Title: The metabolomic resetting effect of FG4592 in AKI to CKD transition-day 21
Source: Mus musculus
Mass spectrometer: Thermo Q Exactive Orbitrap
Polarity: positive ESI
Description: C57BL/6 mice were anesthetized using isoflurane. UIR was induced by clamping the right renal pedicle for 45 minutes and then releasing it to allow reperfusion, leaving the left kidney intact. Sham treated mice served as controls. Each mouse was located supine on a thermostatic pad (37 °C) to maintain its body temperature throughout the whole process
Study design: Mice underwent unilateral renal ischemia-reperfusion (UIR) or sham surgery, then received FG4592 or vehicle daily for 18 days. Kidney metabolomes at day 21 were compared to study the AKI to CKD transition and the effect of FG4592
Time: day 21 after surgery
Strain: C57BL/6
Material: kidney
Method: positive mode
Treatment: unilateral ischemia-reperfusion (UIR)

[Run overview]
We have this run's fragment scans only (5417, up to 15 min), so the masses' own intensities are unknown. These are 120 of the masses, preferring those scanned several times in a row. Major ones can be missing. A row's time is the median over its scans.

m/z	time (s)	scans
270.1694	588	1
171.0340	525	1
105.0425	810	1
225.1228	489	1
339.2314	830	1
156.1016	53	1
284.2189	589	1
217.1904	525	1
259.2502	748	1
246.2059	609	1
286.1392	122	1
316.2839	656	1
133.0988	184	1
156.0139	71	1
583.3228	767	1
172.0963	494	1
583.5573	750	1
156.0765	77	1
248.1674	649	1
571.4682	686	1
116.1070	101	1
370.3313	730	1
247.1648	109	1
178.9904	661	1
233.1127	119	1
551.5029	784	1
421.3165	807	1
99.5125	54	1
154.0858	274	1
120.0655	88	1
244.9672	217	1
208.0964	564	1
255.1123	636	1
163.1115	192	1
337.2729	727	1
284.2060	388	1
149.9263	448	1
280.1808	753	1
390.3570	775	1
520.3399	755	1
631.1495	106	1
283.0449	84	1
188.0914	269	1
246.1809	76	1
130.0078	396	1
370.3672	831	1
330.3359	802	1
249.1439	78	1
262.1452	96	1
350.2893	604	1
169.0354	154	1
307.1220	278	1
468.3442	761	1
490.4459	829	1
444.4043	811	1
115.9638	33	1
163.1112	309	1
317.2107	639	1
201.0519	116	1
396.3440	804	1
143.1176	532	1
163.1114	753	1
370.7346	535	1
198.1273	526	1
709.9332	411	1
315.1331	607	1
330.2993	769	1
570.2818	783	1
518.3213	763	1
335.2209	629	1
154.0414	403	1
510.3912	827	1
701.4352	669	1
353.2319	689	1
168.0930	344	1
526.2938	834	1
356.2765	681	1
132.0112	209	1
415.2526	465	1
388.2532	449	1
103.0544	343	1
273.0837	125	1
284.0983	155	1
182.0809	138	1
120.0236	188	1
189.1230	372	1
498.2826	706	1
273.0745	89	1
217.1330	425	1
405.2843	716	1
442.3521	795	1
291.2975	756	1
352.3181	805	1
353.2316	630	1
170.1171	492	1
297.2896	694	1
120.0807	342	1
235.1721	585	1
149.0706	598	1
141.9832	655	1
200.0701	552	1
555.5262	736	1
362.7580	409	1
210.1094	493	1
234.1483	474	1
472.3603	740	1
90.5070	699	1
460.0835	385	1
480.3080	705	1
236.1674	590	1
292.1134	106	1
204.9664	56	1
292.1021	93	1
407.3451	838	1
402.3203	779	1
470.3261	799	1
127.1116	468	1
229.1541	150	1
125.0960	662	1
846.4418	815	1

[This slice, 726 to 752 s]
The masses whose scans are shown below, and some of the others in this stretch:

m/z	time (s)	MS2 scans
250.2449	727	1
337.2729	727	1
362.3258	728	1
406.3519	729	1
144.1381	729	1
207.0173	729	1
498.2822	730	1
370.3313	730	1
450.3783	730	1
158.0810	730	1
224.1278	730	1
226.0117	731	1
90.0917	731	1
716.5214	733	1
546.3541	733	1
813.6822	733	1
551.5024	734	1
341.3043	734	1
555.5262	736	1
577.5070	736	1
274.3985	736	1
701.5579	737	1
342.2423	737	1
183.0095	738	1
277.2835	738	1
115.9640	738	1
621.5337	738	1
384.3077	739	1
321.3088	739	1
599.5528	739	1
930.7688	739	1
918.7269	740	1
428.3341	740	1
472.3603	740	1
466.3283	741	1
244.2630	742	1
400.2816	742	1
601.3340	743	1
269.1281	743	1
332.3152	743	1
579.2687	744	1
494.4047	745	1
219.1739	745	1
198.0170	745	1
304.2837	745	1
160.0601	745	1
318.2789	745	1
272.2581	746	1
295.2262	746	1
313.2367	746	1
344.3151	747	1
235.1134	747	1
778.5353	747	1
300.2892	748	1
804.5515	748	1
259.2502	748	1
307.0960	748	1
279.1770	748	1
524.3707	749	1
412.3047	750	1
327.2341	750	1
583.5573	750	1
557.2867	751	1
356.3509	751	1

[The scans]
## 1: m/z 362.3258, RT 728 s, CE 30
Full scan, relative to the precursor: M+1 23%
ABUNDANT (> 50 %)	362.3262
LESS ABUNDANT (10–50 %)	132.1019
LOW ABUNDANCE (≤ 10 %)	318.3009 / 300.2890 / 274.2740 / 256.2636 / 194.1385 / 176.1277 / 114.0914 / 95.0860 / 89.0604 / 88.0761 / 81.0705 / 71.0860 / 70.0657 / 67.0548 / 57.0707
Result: The ion is C20H44NO4+. Estimated probability 1.00.
Fragment ions:
57.0707 C4H9+
67.0548 C5H7+
70.0657 C4H8N+
71.0860 C5H11+
81.0705 C6H9+
88.0761 C4H10NO+
95.0860 C7H11+
114.0914 C6H12NO+
132.1019 C6H14NO2+
176.1277 C8H18NO3+
194.1385 C8H20NO4+
256.2636 C16H34NO+
274.2740 C16H36NO2+ (C4H8O2 lost)
318.3009 C18H40NO3+ (C2H4O lost)
362.3262 precursor

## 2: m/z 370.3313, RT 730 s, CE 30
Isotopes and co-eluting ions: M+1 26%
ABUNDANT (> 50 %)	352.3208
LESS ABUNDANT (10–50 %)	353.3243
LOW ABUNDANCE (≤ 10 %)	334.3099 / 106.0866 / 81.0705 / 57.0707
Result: The ion is C22H44NO3+. Estimated probability 0.99.
Fragment ions:
352.3208 C22H42NO2+ (H2O lost)

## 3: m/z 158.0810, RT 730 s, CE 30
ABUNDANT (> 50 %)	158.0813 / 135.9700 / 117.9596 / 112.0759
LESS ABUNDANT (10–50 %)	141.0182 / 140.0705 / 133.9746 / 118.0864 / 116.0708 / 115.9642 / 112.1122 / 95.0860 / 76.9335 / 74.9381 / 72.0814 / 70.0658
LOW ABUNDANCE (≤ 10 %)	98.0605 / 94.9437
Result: The ion is C7H12NO3+. The spectrum may be mixed.

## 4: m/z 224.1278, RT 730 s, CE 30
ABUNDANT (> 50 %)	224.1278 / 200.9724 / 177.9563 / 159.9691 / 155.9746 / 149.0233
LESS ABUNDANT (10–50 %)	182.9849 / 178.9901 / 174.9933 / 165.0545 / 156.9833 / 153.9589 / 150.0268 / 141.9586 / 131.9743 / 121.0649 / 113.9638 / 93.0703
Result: Best ion formula, uncertain: C12H18NO3+. This spectrum alone may not be enough to confirm it. Some main peaks are unassigned, so the spectrum may be mixed. The spectrum may be mixed.

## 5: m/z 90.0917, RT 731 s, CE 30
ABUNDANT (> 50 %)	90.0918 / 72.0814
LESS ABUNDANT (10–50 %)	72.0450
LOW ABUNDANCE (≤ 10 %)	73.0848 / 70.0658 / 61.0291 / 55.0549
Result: Likely Dimethylethanolamine, CN(C)CCO (C4H11NO, [M+H]+). Estimated probability 0.76. The spectrum may be mixed.
Structure candidates for C4H11NO [M+H]+, most likely first:
76% Dimethylethanolamine, CN(C)CCO
24% other
Fragment ions:
72.0814 C4H10N+ (H2O lost)
90.0918 precursor

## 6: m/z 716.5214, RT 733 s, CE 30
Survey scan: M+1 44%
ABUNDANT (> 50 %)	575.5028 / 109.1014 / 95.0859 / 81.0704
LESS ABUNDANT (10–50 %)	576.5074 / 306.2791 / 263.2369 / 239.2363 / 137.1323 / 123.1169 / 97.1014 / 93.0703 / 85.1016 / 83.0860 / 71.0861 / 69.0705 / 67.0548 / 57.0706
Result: The ion is C39H75NO8P+. Estimated probability 1.00.
Fragment ions:
57.0706 C4H9+
67.0548 C5H7+
69.0705 C5H9+
71.0861 C5H11+
81.0704 C6H9+
83.0860 C6H11+
85.1016 C6H13+
93.0703 C7H9+
95.0859 C7H11+
97.1014 C7H13+
109.1014 C8H13+
123.1169 C9H15+
137.1323 C10H17+
263.2369 C18H31O+
306.2791 C20H36NO+
575.5028 C37H67O4+

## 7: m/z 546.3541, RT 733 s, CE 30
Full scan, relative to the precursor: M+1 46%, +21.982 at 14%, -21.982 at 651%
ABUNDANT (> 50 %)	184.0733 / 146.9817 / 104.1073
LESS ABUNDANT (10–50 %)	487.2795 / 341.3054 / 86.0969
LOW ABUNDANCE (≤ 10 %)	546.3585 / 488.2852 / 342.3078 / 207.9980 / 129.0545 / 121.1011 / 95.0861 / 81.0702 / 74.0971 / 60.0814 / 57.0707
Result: The ion is C26H54NNaO7P+. Estimated probability 1.00. Class: Glycerophospholipids.
Fragment ions:
74.0971 C4H12N+
86.0969 C5H12N+
95.0861 C7H11+
104.1073 C5H14NO+
146.9817 C2H5NaO4P+
341.3054 C21H41O3+
487.2795 C23H45NaO7P+ (C3H9N lost)
546.3585 precursor

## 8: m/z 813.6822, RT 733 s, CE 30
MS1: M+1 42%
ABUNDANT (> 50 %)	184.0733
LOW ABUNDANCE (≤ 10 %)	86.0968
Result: C47H94N2O6P+; most likely C47H93N2O6P as [M+H]+. No structure assigned. Estimated probability 0.97.
Fragment ions:
86.0968 C5H12N+
184.0733 C5H15NO4P+

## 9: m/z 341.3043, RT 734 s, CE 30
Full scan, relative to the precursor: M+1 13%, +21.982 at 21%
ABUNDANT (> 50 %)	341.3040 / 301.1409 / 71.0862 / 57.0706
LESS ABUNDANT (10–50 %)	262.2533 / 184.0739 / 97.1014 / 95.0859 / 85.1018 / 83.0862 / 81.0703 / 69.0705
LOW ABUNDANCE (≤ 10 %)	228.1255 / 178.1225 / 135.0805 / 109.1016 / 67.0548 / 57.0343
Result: Low-mass fragments fit 135.0805 C9H11O+, 109.1016 C8H13+, 97.1014 C7H13+, 95.0859 C7H11+, 85.1018 C6H13+, 83.0862 C6H11+, 81.0703 C6H9+, 71.0862 C5H11+, 69.0705 C5H9+, 67.0548 C5H7+.

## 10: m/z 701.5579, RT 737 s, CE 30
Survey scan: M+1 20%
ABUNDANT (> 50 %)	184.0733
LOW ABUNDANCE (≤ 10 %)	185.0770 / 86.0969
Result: Level 3: SM 34:2;O2 | C39H77N2O6P | [M+H]+.
Fragment ions:
86.0969 C5H12N+
184.0733 C5H15NO4P+

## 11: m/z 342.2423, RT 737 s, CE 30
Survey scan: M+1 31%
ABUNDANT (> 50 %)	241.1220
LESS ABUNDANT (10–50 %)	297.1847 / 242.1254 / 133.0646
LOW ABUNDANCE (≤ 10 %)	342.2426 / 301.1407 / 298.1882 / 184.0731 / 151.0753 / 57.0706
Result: Level 4: C22H32NO2+.
Fragment ions:
133.0646 C9H9O+
151.0753 C9H11O2+
241.1220 C16H17O2+
297.1847 C20H25O2+ (C2H7N lost)
342.2426 precursor

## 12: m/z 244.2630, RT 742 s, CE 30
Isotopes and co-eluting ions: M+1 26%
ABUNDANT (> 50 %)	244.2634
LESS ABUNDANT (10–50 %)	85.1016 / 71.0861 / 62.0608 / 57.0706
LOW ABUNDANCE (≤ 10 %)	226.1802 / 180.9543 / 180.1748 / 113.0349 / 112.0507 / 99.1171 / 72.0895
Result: C15H34NO+; most likely C15H33NO as [M+H]+. No structure assigned. Estimated probability 0.99.
Structure candidates for C15H33NO [M+H]+, most likely first:
16% 2-(tridecan-2-ylamino)ethanol, CCCCCCCCCCCC(C)NCCO
84% other
Fragment ions:
57.0706 C4H9+
62.0608 C2H8NO+
71.0861 C5H11+
85.1016 C6H13+
244.2634 precursor

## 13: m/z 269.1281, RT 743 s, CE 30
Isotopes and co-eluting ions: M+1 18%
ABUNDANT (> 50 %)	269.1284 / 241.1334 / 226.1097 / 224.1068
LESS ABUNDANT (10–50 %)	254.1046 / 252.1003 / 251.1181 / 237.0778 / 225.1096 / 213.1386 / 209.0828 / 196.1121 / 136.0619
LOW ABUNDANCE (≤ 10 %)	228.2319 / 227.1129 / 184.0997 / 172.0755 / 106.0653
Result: C16H17N2O2+; most likely C16H16N2O2 as [M+H]+. No structure assigned. Estimated probability 0.85.
Fragment ions:
106.0653 C7H8N+
172.0755 C11H10NO+ (C5H7NO lost)
196.1121 C14H14N+ (C2H3NO2 lost)
213.1386 C14H17N2+ (C2O2 lost)
224.1068 C15H14NO+ (CH3NO lost)
226.1097 C14H14N2O+•
241.1334 C15H17N2O+ (CO lost)
251.1181 C16H15N2O+ (H2O lost)
254.1046 C15H14N2O2+•
269.1284 precursor

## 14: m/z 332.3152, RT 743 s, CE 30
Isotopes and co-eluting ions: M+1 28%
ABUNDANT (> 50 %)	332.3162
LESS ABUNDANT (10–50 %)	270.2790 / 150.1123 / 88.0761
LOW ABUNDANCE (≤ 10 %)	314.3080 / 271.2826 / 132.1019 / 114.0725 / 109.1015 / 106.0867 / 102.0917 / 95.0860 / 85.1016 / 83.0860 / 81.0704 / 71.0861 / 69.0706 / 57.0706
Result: The ion is C19H42NO3+. Estimated probability 1.00.
Fragment ions:
57.0706 C4H9+
69.0706 C5H9+
71.0861 C5H11+
81.0704 C6H9+
83.0860 C6H11+
85.1016 C6H13+
88.0761 C4H10NO+
95.0860 C7H11+
102.0917 C5H12NO+
106.0867 C4H12NO2+
109.1015 C8H13+
132.1019 C6H14NO2+
150.1123 C6H16NO3+
270.2790 C17H36NO+ (C2H6O2 lost)
332.3162 precursor

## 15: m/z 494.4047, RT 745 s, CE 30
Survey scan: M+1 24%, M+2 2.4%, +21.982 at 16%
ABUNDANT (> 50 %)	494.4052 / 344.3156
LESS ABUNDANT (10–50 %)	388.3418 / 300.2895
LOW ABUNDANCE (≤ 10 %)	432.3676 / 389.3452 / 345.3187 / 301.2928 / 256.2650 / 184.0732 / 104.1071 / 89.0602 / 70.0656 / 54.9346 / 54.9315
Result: C26H56NO7+; most likely C26H55NO7 as [M+H]+. No structure assigned. Estimated probability 0.94.
Structure candidates for C26H55NO7 [M+H]+, most likely first:
22% CCCCCCCCCCCCN(CCOCCOCCO)CCOCCOCCOCCO (in silico)
78% other
Fragment ions:
300.2895 C18H38NO2+
344.3156 C20H42NO3+
388.3418 C22H46NO4+
432.3676 C24H50NO5+ (C2H6O2 lost)
494.4052 precursor

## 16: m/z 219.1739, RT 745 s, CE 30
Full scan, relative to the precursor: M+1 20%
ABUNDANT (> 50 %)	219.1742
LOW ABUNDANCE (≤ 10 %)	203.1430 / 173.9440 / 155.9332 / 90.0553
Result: The ion is C15H23O+. Estimated probability 0.93.
Fragment ions:
203.1430 C14H19O+ (CH4 lost)
219.1742 precursor

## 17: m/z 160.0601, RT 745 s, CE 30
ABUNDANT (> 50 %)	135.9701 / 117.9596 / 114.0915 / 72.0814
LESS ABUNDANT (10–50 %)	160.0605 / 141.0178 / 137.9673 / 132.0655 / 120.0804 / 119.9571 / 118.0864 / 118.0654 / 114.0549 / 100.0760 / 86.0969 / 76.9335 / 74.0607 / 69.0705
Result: Best ion formula, uncertain: C6H10NO4+. Some main peaks are unassigned, so the spectrum may be mixed. The spectrum may be mixed.

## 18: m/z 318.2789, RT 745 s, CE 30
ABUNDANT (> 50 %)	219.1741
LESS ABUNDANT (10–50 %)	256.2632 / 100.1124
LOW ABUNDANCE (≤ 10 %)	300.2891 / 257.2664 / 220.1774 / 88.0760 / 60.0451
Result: The ion is C21H36NO+. Estimated probability 1.00.
Fragment ions:
100.1124 C6H14N+
219.1741 C15H23O+ (C6H13N lost)

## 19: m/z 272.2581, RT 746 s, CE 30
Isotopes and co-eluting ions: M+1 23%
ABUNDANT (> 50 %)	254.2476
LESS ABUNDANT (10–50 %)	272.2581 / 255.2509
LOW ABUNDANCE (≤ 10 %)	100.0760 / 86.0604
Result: The ion is C16H34NO2+. Estimated probability 1.00.
Fragment ions:
100.0760 C5H10NO+
254.2476 C16H32NO+ (H2O lost)
272.2581 precursor

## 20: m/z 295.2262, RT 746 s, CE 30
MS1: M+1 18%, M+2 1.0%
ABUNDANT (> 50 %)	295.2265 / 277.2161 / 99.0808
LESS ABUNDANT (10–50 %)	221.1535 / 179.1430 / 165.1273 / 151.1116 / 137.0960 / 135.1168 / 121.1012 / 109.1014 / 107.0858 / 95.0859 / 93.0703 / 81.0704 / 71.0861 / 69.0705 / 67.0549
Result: The ion is C18H31O3+. Estimated probability 1.00.
Fragment ions:
67.0549 C5H7+
69.0705 C5H9+
71.0861 C5H11+
81.0704 C6H9+
93.0703 C7H9+
95.0859 C7H11+
99.0808 C6H11O+
107.0858 C8H11+
109.1014 C8H13+
121.1012 C9H13+
135.1168 C10H15+
137.0960 C9H13O+
151.1116 C10H15O+
165.1273 C11H17O+
179.1430 C12H19O+
221.1535 C14H21O2+ (C4H10O lost)
277.2161 C18H29O2+ (H2O lost)
295.2265 precursor

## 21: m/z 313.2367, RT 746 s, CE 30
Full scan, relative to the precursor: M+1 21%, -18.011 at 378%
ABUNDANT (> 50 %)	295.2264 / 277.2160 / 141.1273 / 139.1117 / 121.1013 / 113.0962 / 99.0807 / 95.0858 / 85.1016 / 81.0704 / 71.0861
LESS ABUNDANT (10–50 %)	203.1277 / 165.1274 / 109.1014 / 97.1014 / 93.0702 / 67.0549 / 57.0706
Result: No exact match. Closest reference: FA 18:1;O2 ([M+H-H2O]+ 297.2424), shifted by +15.9949 (+O). (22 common, 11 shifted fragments) That gives C18H33O4+. Likely change: an extra oxygen (hydroxylated or oxidized form). The link is tentative.
Fragment ions:
57.0706 C4H9+
67.0549 C5H7+
71.0861 C5H11+
81.0704 C6H9+
85.1016 C6H13+
93.0702 C7H9+
95.0858 C7H11+
97.1014 C7H13+
99.0807 C6H11O+
109.1014 C8H13+
113.0962 C7H13O+
121.1013 C9H13+
139.1117 C9H15O+
165.1274 C11H17O+
277.2160 C18H29O2+ (2 H2O lost)
295.2264 C18H31O3+ (H2O lost)

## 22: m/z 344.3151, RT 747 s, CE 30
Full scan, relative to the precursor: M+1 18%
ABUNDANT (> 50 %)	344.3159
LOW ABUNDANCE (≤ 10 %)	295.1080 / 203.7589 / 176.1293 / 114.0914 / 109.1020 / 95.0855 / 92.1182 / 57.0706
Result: The ion is C20H42NO3+. Estimated probability 0.96.
Fragment ions:
57.0706 C4H9+
95.0855 C7H11+
109.1020 C8H13+
114.0914 C6H12NO+
176.1293 C8H18NO3+
344.3159 precursor

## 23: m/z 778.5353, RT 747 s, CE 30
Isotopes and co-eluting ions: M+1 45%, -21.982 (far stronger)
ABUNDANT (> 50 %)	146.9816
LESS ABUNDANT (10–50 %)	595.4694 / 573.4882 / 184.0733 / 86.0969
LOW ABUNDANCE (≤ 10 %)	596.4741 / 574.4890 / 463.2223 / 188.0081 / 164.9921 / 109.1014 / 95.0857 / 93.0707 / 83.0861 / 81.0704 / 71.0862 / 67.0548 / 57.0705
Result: C42H78NNaO8P+; most likely C42H78NO8P as [M+Na]+. No structure assigned. Estimated probability 0.92.
Fragment ions:
86.0969 C5H12N+
146.9816 C2H5NaO4P+

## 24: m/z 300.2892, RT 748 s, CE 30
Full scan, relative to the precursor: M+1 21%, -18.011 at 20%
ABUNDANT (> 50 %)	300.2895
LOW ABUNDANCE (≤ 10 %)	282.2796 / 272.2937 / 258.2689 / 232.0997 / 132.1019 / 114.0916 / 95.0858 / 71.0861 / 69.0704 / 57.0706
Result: The ion is C18H38NO2+. Estimated probability 1.00.
Fragment ions:
57.0706 C4H9+
69.0704 C5H9+
71.0861 C5H11+
95.0858 C7H11+
114.0916 C6H12NO+
132.1019 C6H14NO2+
282.2796 C18H36NO+ (H2O lost)
300.2895 precursor

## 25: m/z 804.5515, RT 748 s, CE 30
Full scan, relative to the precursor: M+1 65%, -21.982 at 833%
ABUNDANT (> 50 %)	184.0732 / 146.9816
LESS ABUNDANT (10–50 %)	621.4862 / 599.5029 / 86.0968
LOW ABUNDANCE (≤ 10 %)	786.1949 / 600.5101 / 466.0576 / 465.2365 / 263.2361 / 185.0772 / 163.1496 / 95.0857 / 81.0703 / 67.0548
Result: C44H80NNaO8P+; most likely C44H80NO8P as [M+Na]+. No structure assigned. Estimated probability 0.73.
Fragment ions:
67.0548 C5H7+
86.0968 C5H12N+
95.0857 C7H11+
146.9816 C2H5NaO4P+

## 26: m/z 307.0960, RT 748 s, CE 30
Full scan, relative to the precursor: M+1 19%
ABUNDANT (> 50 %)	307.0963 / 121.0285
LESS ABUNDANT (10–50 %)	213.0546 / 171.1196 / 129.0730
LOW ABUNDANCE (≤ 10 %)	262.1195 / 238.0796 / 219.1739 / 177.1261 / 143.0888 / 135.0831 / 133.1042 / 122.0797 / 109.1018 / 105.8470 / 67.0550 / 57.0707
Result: Best ion formula, uncertain: C19H15O4+. Estimated probability 0.70.
Structure candidates for C19H14O4 [M+H]+, most likely first:
16% Cc1ccc2occ(C=CC(=O)c3ccccc3O)c(=O)c2c1
84% other
Fragment ions:
121.0285 C7H5O2+
213.0546 C13H9O3+ (C6H6O lost)
307.0963 precursor

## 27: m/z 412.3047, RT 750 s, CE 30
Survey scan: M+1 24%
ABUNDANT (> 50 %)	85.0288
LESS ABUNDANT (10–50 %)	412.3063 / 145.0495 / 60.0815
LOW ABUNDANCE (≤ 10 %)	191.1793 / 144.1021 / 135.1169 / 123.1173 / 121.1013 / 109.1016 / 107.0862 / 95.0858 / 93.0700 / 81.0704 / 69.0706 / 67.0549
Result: Level 3: CAR 16:2;O | C23H41NO5 | [M+H]+.
Fragment ions:
60.0815 C3H10N+
85.0288 C4H5O2+
95.0858 C7H11+
107.0862 C8H11+
109.1016 C8H13+
135.1169 C10H15+
144.1021 C7H14NO2+
145.0495 C6H9O4+
412.3063 precursor

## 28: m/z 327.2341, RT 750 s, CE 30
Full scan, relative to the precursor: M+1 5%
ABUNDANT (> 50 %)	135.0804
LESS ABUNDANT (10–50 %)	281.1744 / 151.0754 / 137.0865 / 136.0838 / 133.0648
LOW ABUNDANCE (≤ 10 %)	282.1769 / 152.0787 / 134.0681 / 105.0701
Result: Low-mass fragments fit 105.0701 C8H9+.

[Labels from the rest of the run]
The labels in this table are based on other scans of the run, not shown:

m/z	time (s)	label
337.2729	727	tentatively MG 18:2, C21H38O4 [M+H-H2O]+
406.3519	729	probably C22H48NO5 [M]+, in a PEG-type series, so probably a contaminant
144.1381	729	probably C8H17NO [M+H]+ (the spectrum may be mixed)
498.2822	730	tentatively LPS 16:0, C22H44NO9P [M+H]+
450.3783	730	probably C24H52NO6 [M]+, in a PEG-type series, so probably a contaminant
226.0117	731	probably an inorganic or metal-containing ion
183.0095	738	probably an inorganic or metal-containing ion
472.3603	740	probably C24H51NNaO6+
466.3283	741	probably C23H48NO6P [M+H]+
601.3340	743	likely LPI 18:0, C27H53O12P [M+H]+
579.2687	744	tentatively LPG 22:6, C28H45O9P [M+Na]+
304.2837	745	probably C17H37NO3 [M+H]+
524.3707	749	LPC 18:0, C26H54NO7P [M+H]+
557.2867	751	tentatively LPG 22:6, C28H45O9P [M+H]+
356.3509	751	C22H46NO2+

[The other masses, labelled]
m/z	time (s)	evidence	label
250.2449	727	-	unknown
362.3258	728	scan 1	C20H44NO4+, in a PEG-type series, so probably a contaminant
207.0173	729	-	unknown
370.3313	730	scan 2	C22H44NO3+
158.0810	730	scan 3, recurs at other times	probably C7H12NO3+ (the spectrum may be mixed) (perhaps background, or a peak's tail)
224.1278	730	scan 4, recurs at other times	tentatively C12H18NO3+ (the spectrum may be mixed) (perhaps background, or a peak's tail)
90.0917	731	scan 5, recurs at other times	likely Dimethylethanolamine, C4H11NO [M+H]+ (the spectrum may be mixed) (perhaps background, or a peak's tail)
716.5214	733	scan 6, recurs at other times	C39H75NO8P+ (perhaps background, or a peak's tail)
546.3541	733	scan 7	C26H54NNaO7P+
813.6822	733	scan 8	probably C47H93N2O6P [M+H]+
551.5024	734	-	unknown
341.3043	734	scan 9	unknown
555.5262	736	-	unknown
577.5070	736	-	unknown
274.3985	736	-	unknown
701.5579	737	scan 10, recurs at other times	SM 34:2;O2, C39H77N2O6P [M+H]+ (perhaps background, or a peak's tail)
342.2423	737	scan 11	C22H32NO2+
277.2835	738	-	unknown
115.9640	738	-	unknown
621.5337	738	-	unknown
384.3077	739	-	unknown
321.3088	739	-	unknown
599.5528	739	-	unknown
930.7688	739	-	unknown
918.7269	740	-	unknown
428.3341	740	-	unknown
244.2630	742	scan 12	probably C15H33NO [M+H]+
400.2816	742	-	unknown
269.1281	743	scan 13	probably C16H16N2O2 [M+H]+
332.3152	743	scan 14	C19H42NO3+
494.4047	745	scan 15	probably C26H55NO7 [M+H]+, in a PEG-type series, so probably a contaminant
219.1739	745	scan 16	C15H23O+
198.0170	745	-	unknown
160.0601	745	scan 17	tentatively C6H10NO4+ (the spectrum may be mixed)
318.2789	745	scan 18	C21H36NO+
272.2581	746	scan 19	C16H34NO2+
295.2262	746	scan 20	C18H31O3+
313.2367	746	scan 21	C18H33O4+
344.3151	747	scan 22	C20H42NO3+
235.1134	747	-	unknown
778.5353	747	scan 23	probably C42H78NO8P [M+Na]+
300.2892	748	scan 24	C18H38NO2+
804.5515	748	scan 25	probably C44H80NO8P [M+Na]+
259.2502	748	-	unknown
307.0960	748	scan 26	tentatively C19H15O4+
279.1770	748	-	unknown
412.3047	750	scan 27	CAR 16:2;O, C23H41NO5 [M+H]+
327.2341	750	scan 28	unknown
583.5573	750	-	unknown